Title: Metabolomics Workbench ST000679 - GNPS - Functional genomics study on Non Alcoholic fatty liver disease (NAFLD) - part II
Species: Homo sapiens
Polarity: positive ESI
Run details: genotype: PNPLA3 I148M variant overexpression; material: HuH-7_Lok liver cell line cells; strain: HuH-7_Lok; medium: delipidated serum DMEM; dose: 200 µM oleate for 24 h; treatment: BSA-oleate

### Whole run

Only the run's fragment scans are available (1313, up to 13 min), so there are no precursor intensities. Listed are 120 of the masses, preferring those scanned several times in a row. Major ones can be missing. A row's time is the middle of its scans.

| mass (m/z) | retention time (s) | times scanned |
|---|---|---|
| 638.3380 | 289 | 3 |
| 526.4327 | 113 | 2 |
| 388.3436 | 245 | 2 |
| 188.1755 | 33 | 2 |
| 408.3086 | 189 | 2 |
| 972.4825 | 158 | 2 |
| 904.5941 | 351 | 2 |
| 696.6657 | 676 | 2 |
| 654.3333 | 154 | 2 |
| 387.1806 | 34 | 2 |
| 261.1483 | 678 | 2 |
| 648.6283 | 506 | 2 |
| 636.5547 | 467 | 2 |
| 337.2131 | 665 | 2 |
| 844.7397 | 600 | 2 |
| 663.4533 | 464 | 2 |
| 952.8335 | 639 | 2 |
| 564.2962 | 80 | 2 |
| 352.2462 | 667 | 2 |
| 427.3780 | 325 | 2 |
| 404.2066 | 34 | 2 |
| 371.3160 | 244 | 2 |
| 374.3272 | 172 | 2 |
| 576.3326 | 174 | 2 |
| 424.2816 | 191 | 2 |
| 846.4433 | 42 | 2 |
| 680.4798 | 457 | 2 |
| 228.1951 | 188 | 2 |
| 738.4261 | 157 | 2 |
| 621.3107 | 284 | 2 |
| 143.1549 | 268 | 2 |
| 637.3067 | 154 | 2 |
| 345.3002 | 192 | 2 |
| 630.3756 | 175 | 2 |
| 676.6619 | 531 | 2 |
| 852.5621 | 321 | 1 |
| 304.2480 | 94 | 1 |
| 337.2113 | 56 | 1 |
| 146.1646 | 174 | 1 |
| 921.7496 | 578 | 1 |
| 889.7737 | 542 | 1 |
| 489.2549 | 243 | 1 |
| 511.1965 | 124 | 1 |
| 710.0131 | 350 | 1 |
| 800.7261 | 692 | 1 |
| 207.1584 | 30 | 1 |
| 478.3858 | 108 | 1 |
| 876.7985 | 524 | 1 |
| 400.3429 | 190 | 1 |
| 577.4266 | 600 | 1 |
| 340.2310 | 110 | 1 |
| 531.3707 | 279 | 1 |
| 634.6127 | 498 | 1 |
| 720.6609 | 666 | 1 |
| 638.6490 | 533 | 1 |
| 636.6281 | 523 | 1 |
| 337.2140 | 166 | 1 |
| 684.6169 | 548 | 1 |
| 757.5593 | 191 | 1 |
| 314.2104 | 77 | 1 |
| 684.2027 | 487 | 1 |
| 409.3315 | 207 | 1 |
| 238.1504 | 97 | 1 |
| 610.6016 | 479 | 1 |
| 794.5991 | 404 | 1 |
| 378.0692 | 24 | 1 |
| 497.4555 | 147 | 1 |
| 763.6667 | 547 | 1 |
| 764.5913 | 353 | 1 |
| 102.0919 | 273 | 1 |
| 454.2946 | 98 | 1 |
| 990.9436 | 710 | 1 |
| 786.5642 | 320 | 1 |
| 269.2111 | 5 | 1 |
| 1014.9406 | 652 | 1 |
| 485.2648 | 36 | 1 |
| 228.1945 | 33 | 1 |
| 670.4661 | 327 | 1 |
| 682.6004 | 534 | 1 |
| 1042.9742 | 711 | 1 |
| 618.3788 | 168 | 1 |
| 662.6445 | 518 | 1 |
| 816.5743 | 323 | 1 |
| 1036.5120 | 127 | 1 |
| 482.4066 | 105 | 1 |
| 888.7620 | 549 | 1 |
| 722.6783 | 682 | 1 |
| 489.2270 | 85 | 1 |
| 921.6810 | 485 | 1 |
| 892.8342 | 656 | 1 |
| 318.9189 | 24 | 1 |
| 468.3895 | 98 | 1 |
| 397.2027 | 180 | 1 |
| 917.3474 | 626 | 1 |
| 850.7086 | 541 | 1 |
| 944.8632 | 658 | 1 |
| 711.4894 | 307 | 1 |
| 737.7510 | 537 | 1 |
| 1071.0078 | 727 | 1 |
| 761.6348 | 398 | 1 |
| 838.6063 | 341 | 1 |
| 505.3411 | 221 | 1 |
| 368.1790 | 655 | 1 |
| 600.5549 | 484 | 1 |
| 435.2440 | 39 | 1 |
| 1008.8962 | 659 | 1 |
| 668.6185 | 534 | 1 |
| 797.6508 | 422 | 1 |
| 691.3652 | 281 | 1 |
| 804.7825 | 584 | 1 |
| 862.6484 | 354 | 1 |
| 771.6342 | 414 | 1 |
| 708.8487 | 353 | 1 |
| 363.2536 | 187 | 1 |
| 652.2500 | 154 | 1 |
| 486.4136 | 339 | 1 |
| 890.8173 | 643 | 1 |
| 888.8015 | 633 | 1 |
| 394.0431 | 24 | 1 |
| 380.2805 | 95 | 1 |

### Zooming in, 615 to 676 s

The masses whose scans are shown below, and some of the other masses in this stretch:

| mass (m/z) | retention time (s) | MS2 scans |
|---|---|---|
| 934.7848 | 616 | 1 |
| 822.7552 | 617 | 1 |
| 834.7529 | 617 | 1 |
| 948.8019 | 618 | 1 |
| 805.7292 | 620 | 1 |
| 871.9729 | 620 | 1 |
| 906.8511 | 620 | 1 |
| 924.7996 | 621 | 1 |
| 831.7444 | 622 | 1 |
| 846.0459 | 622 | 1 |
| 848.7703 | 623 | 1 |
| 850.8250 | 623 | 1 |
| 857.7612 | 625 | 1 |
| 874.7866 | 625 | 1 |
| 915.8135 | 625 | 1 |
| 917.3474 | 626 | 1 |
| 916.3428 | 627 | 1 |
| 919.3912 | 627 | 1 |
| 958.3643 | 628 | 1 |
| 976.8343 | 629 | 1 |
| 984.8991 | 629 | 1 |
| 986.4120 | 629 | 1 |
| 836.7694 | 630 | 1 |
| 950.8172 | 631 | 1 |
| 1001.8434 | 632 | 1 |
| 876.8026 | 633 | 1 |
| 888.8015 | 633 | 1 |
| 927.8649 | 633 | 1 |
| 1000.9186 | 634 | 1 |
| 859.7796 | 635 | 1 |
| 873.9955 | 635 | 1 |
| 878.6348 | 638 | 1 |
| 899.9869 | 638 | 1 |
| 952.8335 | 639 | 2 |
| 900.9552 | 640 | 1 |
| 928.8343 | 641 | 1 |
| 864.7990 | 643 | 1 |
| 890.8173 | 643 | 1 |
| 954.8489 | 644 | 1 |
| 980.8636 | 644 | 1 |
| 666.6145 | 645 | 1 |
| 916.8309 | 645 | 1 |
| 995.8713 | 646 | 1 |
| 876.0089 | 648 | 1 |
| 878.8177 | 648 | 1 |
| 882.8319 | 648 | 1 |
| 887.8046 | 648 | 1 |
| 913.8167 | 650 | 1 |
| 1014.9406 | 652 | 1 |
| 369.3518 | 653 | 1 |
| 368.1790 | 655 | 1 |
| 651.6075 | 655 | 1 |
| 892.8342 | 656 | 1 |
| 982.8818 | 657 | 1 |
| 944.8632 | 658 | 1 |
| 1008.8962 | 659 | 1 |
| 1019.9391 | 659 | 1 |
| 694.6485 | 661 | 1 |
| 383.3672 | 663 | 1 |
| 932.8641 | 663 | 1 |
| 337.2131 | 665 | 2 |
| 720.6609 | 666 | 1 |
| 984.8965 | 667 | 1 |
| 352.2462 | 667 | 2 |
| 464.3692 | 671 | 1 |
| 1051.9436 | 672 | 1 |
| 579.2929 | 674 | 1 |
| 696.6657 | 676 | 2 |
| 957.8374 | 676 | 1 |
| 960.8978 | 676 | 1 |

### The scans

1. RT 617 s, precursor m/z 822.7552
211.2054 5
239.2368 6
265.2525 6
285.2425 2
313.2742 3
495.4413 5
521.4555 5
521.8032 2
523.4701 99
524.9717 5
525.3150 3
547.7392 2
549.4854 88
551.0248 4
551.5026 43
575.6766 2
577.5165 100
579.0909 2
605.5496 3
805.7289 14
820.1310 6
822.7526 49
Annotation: [M+NH4]+ of TG 48:1, C51H96O6 (rule-based lipid annotation).
Peaks: 211.2054 C14H27O+ | 239.2368 C16H31O+ | 265.2525 C18H33O+ | 495.4413 C31H59O4+ | 521.4555 C33H61O4+ | 523.4701 C33H63O4+ | 549.4854 C35H65O4+ | 551.5026 C35H67O4+ | 577.5165 C37H69O4+ | 805.7289 C51H97O6+ loss of NH3 | 822.7526 C51H100NO6+ precursor

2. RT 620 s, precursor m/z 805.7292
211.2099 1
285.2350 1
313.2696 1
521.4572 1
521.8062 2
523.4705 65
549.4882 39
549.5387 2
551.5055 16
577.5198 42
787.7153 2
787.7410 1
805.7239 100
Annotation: Appears at about the same time as scan 1, and together they fit one molecule, C51H96O6, as [M+NH4]+ there and [M+H]+ here. So this ion is probably C51H97O6+.
Peaks: 523.4705 C33H63O4+ | 549.4882 C35H65O4+ | 551.5055 C35H67O4+ | 577.5198 C37H69O4+ | 805.7239 C51H97O6+ precursor

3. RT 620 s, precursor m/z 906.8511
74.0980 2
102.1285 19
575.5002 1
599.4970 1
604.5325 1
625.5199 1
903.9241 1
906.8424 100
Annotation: Best ion formula, uncertain: C57H112NO6+. (p = 0.73)

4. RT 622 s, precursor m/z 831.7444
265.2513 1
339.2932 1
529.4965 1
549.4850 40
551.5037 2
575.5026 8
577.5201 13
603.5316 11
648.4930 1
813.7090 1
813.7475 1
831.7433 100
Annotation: Likely formula C53H98O6 ([M+H]+, ion C53H99O6+). (p = 0.93). Likely class: Glycerolipids.
Peaks: 549.4850 C35H65O4+ | 551.5037 C35H67O4+ | 575.5026 C37H67O4+ | 577.5201 C37H69O4+ | 603.5316 C39H71O4+ | 831.7433 C53H99O6+ precursor

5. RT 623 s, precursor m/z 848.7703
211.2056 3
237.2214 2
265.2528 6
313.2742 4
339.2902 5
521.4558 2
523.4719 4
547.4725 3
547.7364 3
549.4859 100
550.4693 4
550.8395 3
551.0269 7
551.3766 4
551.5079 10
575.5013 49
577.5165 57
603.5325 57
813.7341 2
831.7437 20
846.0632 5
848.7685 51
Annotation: Elutes with scan 4, and together they fit one molecule, C53H98O6, as [M+H]+ there and [M+NH4]+ here. Lipid: TG 50:2 (C53H98O6, [M+NH4]+).
Peaks: 265.2528 C18H33O+ | 339.2902 C21H39O3+ | 523.4719 C33H63O4+ | 549.4859 C35H65O4+ | 575.5013 C37H67O4+ | 577.5165 C37H69O4+ | 603.5325 C39H71O4+ | 831.7437 C53H99O6+ loss of NH3 | 848.7685 C53H102NO6+ precursor

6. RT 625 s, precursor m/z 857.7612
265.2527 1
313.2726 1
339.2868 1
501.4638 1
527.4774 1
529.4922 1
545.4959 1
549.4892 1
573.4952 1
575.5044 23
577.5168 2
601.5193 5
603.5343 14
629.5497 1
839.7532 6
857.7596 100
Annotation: Best ion formula, uncertain: C55H101O6+.
Peaks: 545.4959 C36H65O3+ | 575.5044 C37H67O4+ | 577.5168 C37H69O4+ | 601.5193 C39H69O4+ | 603.5343 C39H71O4+ | 629.5497 C41H73O4+ | 839.7532 C55H99O5+ loss of H2O | 857.7596 C55H101O6+ precursor

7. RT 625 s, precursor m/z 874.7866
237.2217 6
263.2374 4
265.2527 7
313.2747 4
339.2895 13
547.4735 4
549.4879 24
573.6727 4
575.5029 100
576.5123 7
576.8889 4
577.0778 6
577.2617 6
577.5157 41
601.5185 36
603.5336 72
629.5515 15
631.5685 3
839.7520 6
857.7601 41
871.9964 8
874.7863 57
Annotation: [M+NH4]+ of TG 52:3, C55H100O6 (rule-based lipid annotation).
Peaks: 237.2217 C16H29O+ | 265.2527 C18H33O+ | 313.2747 C19H37O3+ | 339.2895 C21H39O3+ | 549.4879 C35H65O4+ | 575.5029 C37H67O4+ | 577.5157 C37H69O4+ | 601.5185 C39H69O4+ | 603.5336 C39H71O4+ | 629.5515 C41H73O4+ | 839.7520 C55H99O5+ loss of H2O + NH3 | 857.7601 C55H101O6+ loss of NH3 | 874.7863 C55H104NO6+ precursor

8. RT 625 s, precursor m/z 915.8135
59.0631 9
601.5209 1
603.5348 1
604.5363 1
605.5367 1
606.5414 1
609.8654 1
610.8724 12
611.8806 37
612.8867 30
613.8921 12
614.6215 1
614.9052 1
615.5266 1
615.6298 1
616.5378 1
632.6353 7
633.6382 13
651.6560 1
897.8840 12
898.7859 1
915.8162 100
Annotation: Ion formula C57H107N2O6+; adduct and structure open. This ion alone may not settle the call.

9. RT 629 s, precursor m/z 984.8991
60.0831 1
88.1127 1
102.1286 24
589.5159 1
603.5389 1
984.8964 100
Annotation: Best ion formula, uncertain: C63H118NO6+. (p = 0.87) Likely class: Glycerolipids.

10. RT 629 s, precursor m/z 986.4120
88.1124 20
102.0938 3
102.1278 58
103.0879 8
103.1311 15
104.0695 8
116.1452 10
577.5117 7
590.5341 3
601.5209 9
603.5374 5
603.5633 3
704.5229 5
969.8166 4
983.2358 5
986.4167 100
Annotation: Small ions: 104.0695 C4H10NO2+, 102.1278 C6H16N+, 88.1124 C5H14N+. Formula: undetermined. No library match.

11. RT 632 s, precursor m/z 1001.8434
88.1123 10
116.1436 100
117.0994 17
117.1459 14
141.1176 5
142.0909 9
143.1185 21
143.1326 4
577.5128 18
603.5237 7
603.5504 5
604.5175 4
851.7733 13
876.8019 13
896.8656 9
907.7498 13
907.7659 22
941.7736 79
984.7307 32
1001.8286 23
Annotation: Small ions: 143.1185 C7H15N2O+, 116.1436 C7H18N+, 88.1123 C5H14N+. Formula: undetermined. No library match.

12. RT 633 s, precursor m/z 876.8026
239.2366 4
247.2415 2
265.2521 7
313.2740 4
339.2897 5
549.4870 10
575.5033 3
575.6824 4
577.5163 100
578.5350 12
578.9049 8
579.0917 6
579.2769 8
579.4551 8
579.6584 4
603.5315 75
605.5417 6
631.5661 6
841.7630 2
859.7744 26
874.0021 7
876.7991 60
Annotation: triacylglycerol; TG 52:2; C55H102O6; [M+NH4]+. Sum composition; the individual chains are not resolved.
Peaks: 265.2521 C18H33O+ | 339.2897 C21H39O3+ | 549.4870 C35H65O4+ | 577.5163 C37H69O4+ | 603.5315 C39H71O4+ | 631.5661 C41H75O4+ | 859.7744 C55H103O6+ loss of NH3 | 876.7991 C55H106NO6+ precursor

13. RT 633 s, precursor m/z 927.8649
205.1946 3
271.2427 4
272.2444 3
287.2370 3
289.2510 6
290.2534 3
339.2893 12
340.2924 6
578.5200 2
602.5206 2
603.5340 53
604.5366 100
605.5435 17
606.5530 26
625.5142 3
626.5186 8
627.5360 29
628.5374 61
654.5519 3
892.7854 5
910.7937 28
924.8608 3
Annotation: Best ion formula, uncertain: C61H113O5+. The selected precursor is its M+2 isotope peak.

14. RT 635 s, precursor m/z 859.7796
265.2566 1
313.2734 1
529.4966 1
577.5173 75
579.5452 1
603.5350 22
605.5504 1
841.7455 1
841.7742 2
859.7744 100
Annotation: Appears at about the same time as scan 12, and the two masses fit one molecule, C55H102O6, as [M+NH4]+ there and [M+H]+ here. So this ion is probably C55H103O6+.
Peaks: 577.5173 C37H69O4+ | 603.5350 C39H71O4+ | 859.7744 C55H103O6+ precursor

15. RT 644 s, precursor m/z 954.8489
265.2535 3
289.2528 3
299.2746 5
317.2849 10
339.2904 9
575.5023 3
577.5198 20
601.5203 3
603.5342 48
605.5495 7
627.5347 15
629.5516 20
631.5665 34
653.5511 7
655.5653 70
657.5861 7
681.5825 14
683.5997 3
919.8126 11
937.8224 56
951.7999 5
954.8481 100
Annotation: triacylglycerol; TG 58:5; C61H108O6; [M+NH4]+.
Peaks: 265.2535 C18H33O+ | 289.2528 C20H33O+ | 299.2746 C22H35+ | 317.2849 C22H37O+ | 339.2904 C21H39O3+ | 575.5023 C37H67O4+ | 577.5198 C37H69O4+ | 601.5203 C39H69O4+ | 603.5342 C39H71O4+ | 605.5495 C39H73O4+ | 627.5347 C41H71O4+ | 629.5516 C41H73O4+ | 631.5665 C41H75O4+ | 653.5511 C43H73O4+ | 655.5653 C43H75O4+ | 657.5861 C43H77O4+ | 681.5825 C45H77O4+ | 683.5997 C45H79O4+ | 919.8126 C61H107O5+ loss of H2O + NH3 | 937.8224 C61H109O6+ loss of NH3 | 954.8481 C61H112NO6+ precursor

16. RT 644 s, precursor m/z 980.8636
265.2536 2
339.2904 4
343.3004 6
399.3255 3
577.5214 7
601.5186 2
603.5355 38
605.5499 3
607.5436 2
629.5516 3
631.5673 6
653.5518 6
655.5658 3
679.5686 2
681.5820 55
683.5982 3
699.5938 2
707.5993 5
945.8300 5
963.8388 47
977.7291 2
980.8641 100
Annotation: [M+NH4]+ of TG 60:6, C63H110O6 (rule-based lipid annotation).
Peaks: 339.2904 C21H39O3+ | 343.3004 C24H39O+ | 399.3255 C27H43O2+ | 601.5186 C39H69O4+ | 603.5355 C39H71O4+ | 605.5499 C39H73O4+ | 629.5516 C41H73O4+ | 631.5673 C41H75O4+ | 653.5518 C43H73O4+ | 655.5658 C43H75O4+ | 679.5686 C45H75O4+ | 681.5820 C45H77O4+ | 683.5982 C45H79O4+ | 707.5993 C47H79O4+ | 945.8300 C63H109O5+ loss of H2O + NH3 | 963.8388 C63H111O6+ loss of NH3 | 980.8641 C63H114NO6+ precursor

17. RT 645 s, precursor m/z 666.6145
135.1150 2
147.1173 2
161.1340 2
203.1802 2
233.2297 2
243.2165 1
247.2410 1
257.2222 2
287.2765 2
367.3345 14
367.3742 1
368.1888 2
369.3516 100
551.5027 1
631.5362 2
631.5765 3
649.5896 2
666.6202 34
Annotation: Ion formula C45H80NO2+; adduct and structure open. (p = 1.00). Likely class: Steroids and steroid derivatives.
Peaks: 367.3345 C27H43+ | 369.3516 C27H45+ | 666.6202 C45H80NO2+ precursor

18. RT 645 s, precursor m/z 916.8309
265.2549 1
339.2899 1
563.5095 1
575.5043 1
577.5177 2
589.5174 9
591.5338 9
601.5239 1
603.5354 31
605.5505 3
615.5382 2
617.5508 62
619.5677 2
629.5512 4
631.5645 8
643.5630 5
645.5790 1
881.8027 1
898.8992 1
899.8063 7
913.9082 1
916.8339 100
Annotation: Level 3: TG 55:3 | C58H106O6 | [M+NH4]+.
Peaks: 589.5174 C38H69O4+ | 591.5338 C38H71O4+ | 603.5354 C39H71O4+ | 605.5505 C39H73O4+ | 617.5508 C40H73O4+ | 629.5512 C41H73O4+ | 631.5645 C41H75O4+ | 643.5630 C42H75O4+ | 899.8063 C58H107O6+ loss of NH3 | 916.8339 C58H110NO6+ precursor

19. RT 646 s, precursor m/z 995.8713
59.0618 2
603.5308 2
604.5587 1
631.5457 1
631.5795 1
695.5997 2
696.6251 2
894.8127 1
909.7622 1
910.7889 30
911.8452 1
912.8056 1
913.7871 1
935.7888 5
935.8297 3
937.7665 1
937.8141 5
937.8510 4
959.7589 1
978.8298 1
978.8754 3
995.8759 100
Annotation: Best ion formula, uncertain: C63H115N2O6+. This ion alone may not settle the call. (p = 0.65).
Peaks: 695.5997 C46H79O4+ | 696.6251 C46H82NO3+ | 910.7889 C58H104NO6+ loss of C5H11N | 935.7888 C60H105NO6+• | 935.8297 C61H109NO5+• | 937.8141 C60H107NO6+• | 937.8510 C62H113O5+ loss of CH2N2O | 995.8759 C63H115N2O6+ precursor

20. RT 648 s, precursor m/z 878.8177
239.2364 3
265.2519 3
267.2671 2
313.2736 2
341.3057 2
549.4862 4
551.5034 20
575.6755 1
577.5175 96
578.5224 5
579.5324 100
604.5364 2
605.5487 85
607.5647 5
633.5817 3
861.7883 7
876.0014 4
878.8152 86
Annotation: Level 3: TG 52:1 | C55H104O6 | [M+NH4]+.
Peaks: 549.4862 C35H65O4+ | 551.5034 C35H67O4+ | 577.5175 C37H69O4+ | 579.5324 C37H71O4+ | 605.5487 C39H73O4+ | 607.5647 C39H75O4+ | 861.7883 C55H105O6+ loss of NH3 | 878.8152 C55H108NO6+ precursor

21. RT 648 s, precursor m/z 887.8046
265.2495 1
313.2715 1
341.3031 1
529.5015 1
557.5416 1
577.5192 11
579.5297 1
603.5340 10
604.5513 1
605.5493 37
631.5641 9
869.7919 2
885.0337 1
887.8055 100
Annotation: Likely formula C57H106O6 ([M+H]+, ion C57H107O6+). (p = 0.89). Likely class: Glycerolipids. A better scan would help confirm this.
Peaks: 577.5192 C37H69O4+ | 603.5340 C39H71O4+ | 605.5493 C39H73O4+ | 631.5641 C41H75O4+ | 869.7919 C57H105O5+ loss of H2O | 887.8055 C57H107O6+ precursor

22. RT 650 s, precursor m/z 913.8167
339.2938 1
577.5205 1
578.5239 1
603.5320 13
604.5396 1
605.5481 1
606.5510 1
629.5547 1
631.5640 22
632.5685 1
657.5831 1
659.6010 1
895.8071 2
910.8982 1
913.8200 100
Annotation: Best ion formula, uncertain: C57H110NaO6+.
Peaks: 657.5831 C41H78NaO4+ | 895.8071 C57H108NaO5+ loss of H2O | 913.8200 C57H110NaO6+ precursor

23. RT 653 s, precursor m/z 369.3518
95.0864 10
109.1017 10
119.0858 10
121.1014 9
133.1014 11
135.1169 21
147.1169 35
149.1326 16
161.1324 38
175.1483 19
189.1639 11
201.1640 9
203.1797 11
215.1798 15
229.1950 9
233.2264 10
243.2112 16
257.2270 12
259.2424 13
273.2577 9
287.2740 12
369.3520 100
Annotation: Ion formula C27H45+; adduct and structure open. (p = 1.00). Likely class: Steroids and steroid derivatives.
Peaks: 95.0864 C7H11+ | 109.1017 C8H13+ | 119.0858 C9H11+ | 121.1014 C9H13+ | 133.1014 C10H13+ | 135.1169 C10H15+ | 147.1169 C11H15+ | 149.1326 C11H17+ | 161.1324 C12H17+ | 175.1483 C13H19+ | 189.1639 C14H21+ | 201.1640 C15H21+ | 203.1797 C15H23+ | 215.1798 C16H23+ | 229.1950 C17H25+ | 233.2264 C17H29+ | 243.2112 C18H27+ | 257.2270 C19H29+ | 259.2424 C19H31+ | 273.2577 C20H33+ loss of C7H12 | 287.2740 C21H35+ loss of C6H10 | 369.3520 C27H45+ precursor

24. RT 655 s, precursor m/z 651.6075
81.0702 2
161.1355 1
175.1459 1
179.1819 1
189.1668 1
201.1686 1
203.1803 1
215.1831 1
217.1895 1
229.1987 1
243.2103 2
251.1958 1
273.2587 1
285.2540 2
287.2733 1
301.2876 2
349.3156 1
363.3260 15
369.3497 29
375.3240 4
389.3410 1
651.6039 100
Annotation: A weak lead: CE 18:1, C45H78O2, [M+H]+. (p = 0.59).
Peaks: 81.0702 C6H9+ | 243.2103 C18H27+ | 287.2733 C21H35+ | 301.2876 C22H37+ | 363.3260 C24H43O2+ | 369.3497 C27H45+ | 375.3240 C25H43O2+ | 389.3410 C26H45O2+ | 651.6039 C45H79O2+ precursor

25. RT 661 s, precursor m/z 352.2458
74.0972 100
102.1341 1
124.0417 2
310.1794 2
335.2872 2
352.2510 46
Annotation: Best ion formula, uncertain: C20H34NO4+. A better scan would help confirm this. (p = 0.62).
Peaks: 74.0972 C4H12N+ | 352.2510 C20H34NO4+ precursor

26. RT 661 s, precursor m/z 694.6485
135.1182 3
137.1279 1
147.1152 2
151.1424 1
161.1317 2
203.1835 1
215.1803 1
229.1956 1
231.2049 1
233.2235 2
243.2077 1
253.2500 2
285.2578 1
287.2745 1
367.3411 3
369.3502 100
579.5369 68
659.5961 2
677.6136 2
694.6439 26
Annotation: Best ion formula, uncertain: C47H84NO2+. (p = 0.78). Likely class: Steroids and steroid derivatives.
Peaks: 369.3502 C27H45+ | 579.5369 C40H69NO+• | 694.6439 C47H84NO2+ precursor

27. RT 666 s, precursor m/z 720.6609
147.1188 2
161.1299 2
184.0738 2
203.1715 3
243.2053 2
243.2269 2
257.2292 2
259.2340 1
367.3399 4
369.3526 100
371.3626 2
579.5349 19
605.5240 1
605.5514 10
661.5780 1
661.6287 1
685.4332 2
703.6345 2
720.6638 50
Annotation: A weak lead: CE 22:3, C49H82O2, [M+NH4]+. (p = 0.87).
Peaks: 369.3526 C27H45+ | 579.5349 C40H69NO+• | 605.5514 C42H71NO+• | 720.6638 C49H86NO2+ precursor

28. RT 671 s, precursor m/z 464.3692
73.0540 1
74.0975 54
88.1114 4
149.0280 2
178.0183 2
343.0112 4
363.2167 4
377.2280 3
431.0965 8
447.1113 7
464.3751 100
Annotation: Best ion formula, uncertain: C28H50NO4+. (p = 0.76). Likely class: Steroids and steroid derivatives.
Peaks: 74.0975 C4H12N+ | 88.1114 C5H14N+ | 464.3751 C28H50NO4+ precursor

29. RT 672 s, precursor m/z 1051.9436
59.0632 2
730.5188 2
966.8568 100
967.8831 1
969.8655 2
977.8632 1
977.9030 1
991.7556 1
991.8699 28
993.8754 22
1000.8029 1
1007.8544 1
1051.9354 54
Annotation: Best ion formula, uncertain: C67H123N2O6+. This ion alone may not settle the call. (p = 0.62).
Peaks: 966.8568 C66H112NO3+ | 991.8699 C65H115O6+ loss of C2H8N2 | 993.8754 C64H115NO6+• | 1051.9354 C67H123N2O6+ precursor

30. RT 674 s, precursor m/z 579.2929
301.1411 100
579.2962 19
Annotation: Best ion formula, uncertain: C32H44NaO8+. A better scan would help confirm this. (p = 0.88)

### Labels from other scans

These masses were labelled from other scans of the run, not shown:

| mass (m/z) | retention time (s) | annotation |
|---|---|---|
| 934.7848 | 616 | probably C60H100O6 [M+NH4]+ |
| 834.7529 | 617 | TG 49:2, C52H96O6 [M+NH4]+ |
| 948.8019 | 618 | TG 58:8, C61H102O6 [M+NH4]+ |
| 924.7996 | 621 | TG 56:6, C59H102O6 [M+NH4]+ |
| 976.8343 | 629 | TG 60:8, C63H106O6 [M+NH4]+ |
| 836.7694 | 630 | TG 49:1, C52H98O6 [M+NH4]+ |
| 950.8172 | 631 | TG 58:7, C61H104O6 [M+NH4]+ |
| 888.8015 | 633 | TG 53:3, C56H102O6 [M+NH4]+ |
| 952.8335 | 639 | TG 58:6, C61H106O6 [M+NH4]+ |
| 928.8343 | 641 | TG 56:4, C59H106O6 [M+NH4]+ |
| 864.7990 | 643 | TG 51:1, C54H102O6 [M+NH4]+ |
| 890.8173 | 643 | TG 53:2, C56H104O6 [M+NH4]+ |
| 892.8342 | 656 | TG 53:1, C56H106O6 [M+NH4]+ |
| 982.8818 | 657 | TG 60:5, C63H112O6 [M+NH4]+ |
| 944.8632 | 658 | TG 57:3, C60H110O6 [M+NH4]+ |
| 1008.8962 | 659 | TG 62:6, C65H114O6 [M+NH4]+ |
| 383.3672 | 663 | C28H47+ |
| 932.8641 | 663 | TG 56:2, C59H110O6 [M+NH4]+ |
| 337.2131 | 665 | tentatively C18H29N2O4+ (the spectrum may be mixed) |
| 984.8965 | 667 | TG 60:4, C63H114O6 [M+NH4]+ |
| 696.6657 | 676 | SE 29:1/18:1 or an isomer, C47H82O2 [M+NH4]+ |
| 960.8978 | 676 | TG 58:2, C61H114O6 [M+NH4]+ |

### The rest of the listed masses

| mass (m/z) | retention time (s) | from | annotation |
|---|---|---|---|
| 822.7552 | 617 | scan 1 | TG 48:1, C51H96O6 [M+NH4]+ |
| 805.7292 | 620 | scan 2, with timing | probably [M+H]+ of the molecule that gives 822.7552 (TG 48:1) |
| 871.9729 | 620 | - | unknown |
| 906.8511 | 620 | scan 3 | tentatively C57H112NO6+ |
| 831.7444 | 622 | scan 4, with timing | probably [M+H]+ of the molecule that gives 848.7703 (TG 50:2) |
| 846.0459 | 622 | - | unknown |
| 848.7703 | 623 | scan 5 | TG 50:2, C53H98O6 [M+NH4]+ |
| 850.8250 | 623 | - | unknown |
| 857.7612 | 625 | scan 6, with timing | probably [M+H]+ of the molecule that gives 874.7866 (TG 52:3) |
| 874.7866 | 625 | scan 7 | TG 52:3, C55H100O6 [M+NH4]+ |
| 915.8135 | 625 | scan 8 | probably C57H107N2O6+ |
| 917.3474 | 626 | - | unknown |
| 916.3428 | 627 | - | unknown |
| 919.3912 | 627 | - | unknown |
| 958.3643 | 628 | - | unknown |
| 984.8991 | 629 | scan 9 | tentatively C63H118NO6+ |
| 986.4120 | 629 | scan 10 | unknown |
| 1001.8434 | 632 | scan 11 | unknown |
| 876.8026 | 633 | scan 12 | TG 52:2, C55H102O6 [M+NH4]+ |
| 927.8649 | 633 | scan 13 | perhaps an isotope peak of C61H113O5+ |
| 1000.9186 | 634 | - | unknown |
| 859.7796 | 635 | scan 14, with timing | probably [M+H]+ of the molecule that gives 876.8026 (TG 52:2) |
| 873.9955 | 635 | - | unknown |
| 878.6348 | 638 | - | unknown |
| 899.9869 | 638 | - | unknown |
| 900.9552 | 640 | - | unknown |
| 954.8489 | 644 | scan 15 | TG 58:5, C61H108O6 [M+NH4]+ |
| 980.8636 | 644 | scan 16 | TG 60:6, C63H110O6 [M+NH4]+ |
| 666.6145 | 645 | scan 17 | C45H80NO2+ |
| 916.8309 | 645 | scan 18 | TG 55:3, C58H106O6 [M+NH4]+ |
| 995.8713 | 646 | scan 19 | tentatively C63H115N2O6+ |
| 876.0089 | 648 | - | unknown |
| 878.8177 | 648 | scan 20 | TG 52:1, C55H104O6 [M+NH4]+ |
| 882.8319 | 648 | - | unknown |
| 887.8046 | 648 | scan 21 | probably C57H106O6 [M+H]+ |
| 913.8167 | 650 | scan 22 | tentatively C57H110NaO6+ |
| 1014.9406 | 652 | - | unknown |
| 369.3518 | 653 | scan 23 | C27H45+ |
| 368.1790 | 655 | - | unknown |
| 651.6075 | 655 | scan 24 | tentatively CE 18:1, C45H78O2 [M+H]+ |
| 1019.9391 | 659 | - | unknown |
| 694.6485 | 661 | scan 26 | tentatively C47H84NO2+ |
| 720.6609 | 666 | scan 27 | tentatively CE 22:3, C49H82O2 [M+NH4]+ |
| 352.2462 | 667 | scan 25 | tentatively C20H34NO4+ |
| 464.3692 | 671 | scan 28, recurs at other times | tentatively C28H50NO4+ (perhaps background, or a peak's tail) |
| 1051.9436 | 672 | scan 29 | tentatively C67H123N2O6+ |
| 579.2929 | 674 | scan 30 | tentatively C32H44NaO8+ |
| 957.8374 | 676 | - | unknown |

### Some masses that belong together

- At 617 s, 2 masses probably come from one molecule, TG 48:1 (C51H96O6): 822.7552 [M+NH4]+ and 805.7292 [M+H]+.
- At 623 s, 2 masses probably come from one molecule, TG 50:2 (C53H98O6): 848.7703 [M+NH4]+ and 831.7444 [M+H]+.
- At 625 s, 2 masses probably come from one molecule, TG 52:3 (C55H100O6): 874.7866 [M+NH4]+ and 857.7612 [M+H]+.
- At 633 s, 2 masses probably come from one molecule, TG 52:2 (C55H102O6): 876.8026 [M+NH4]+ and 859.7796 [M+H]+.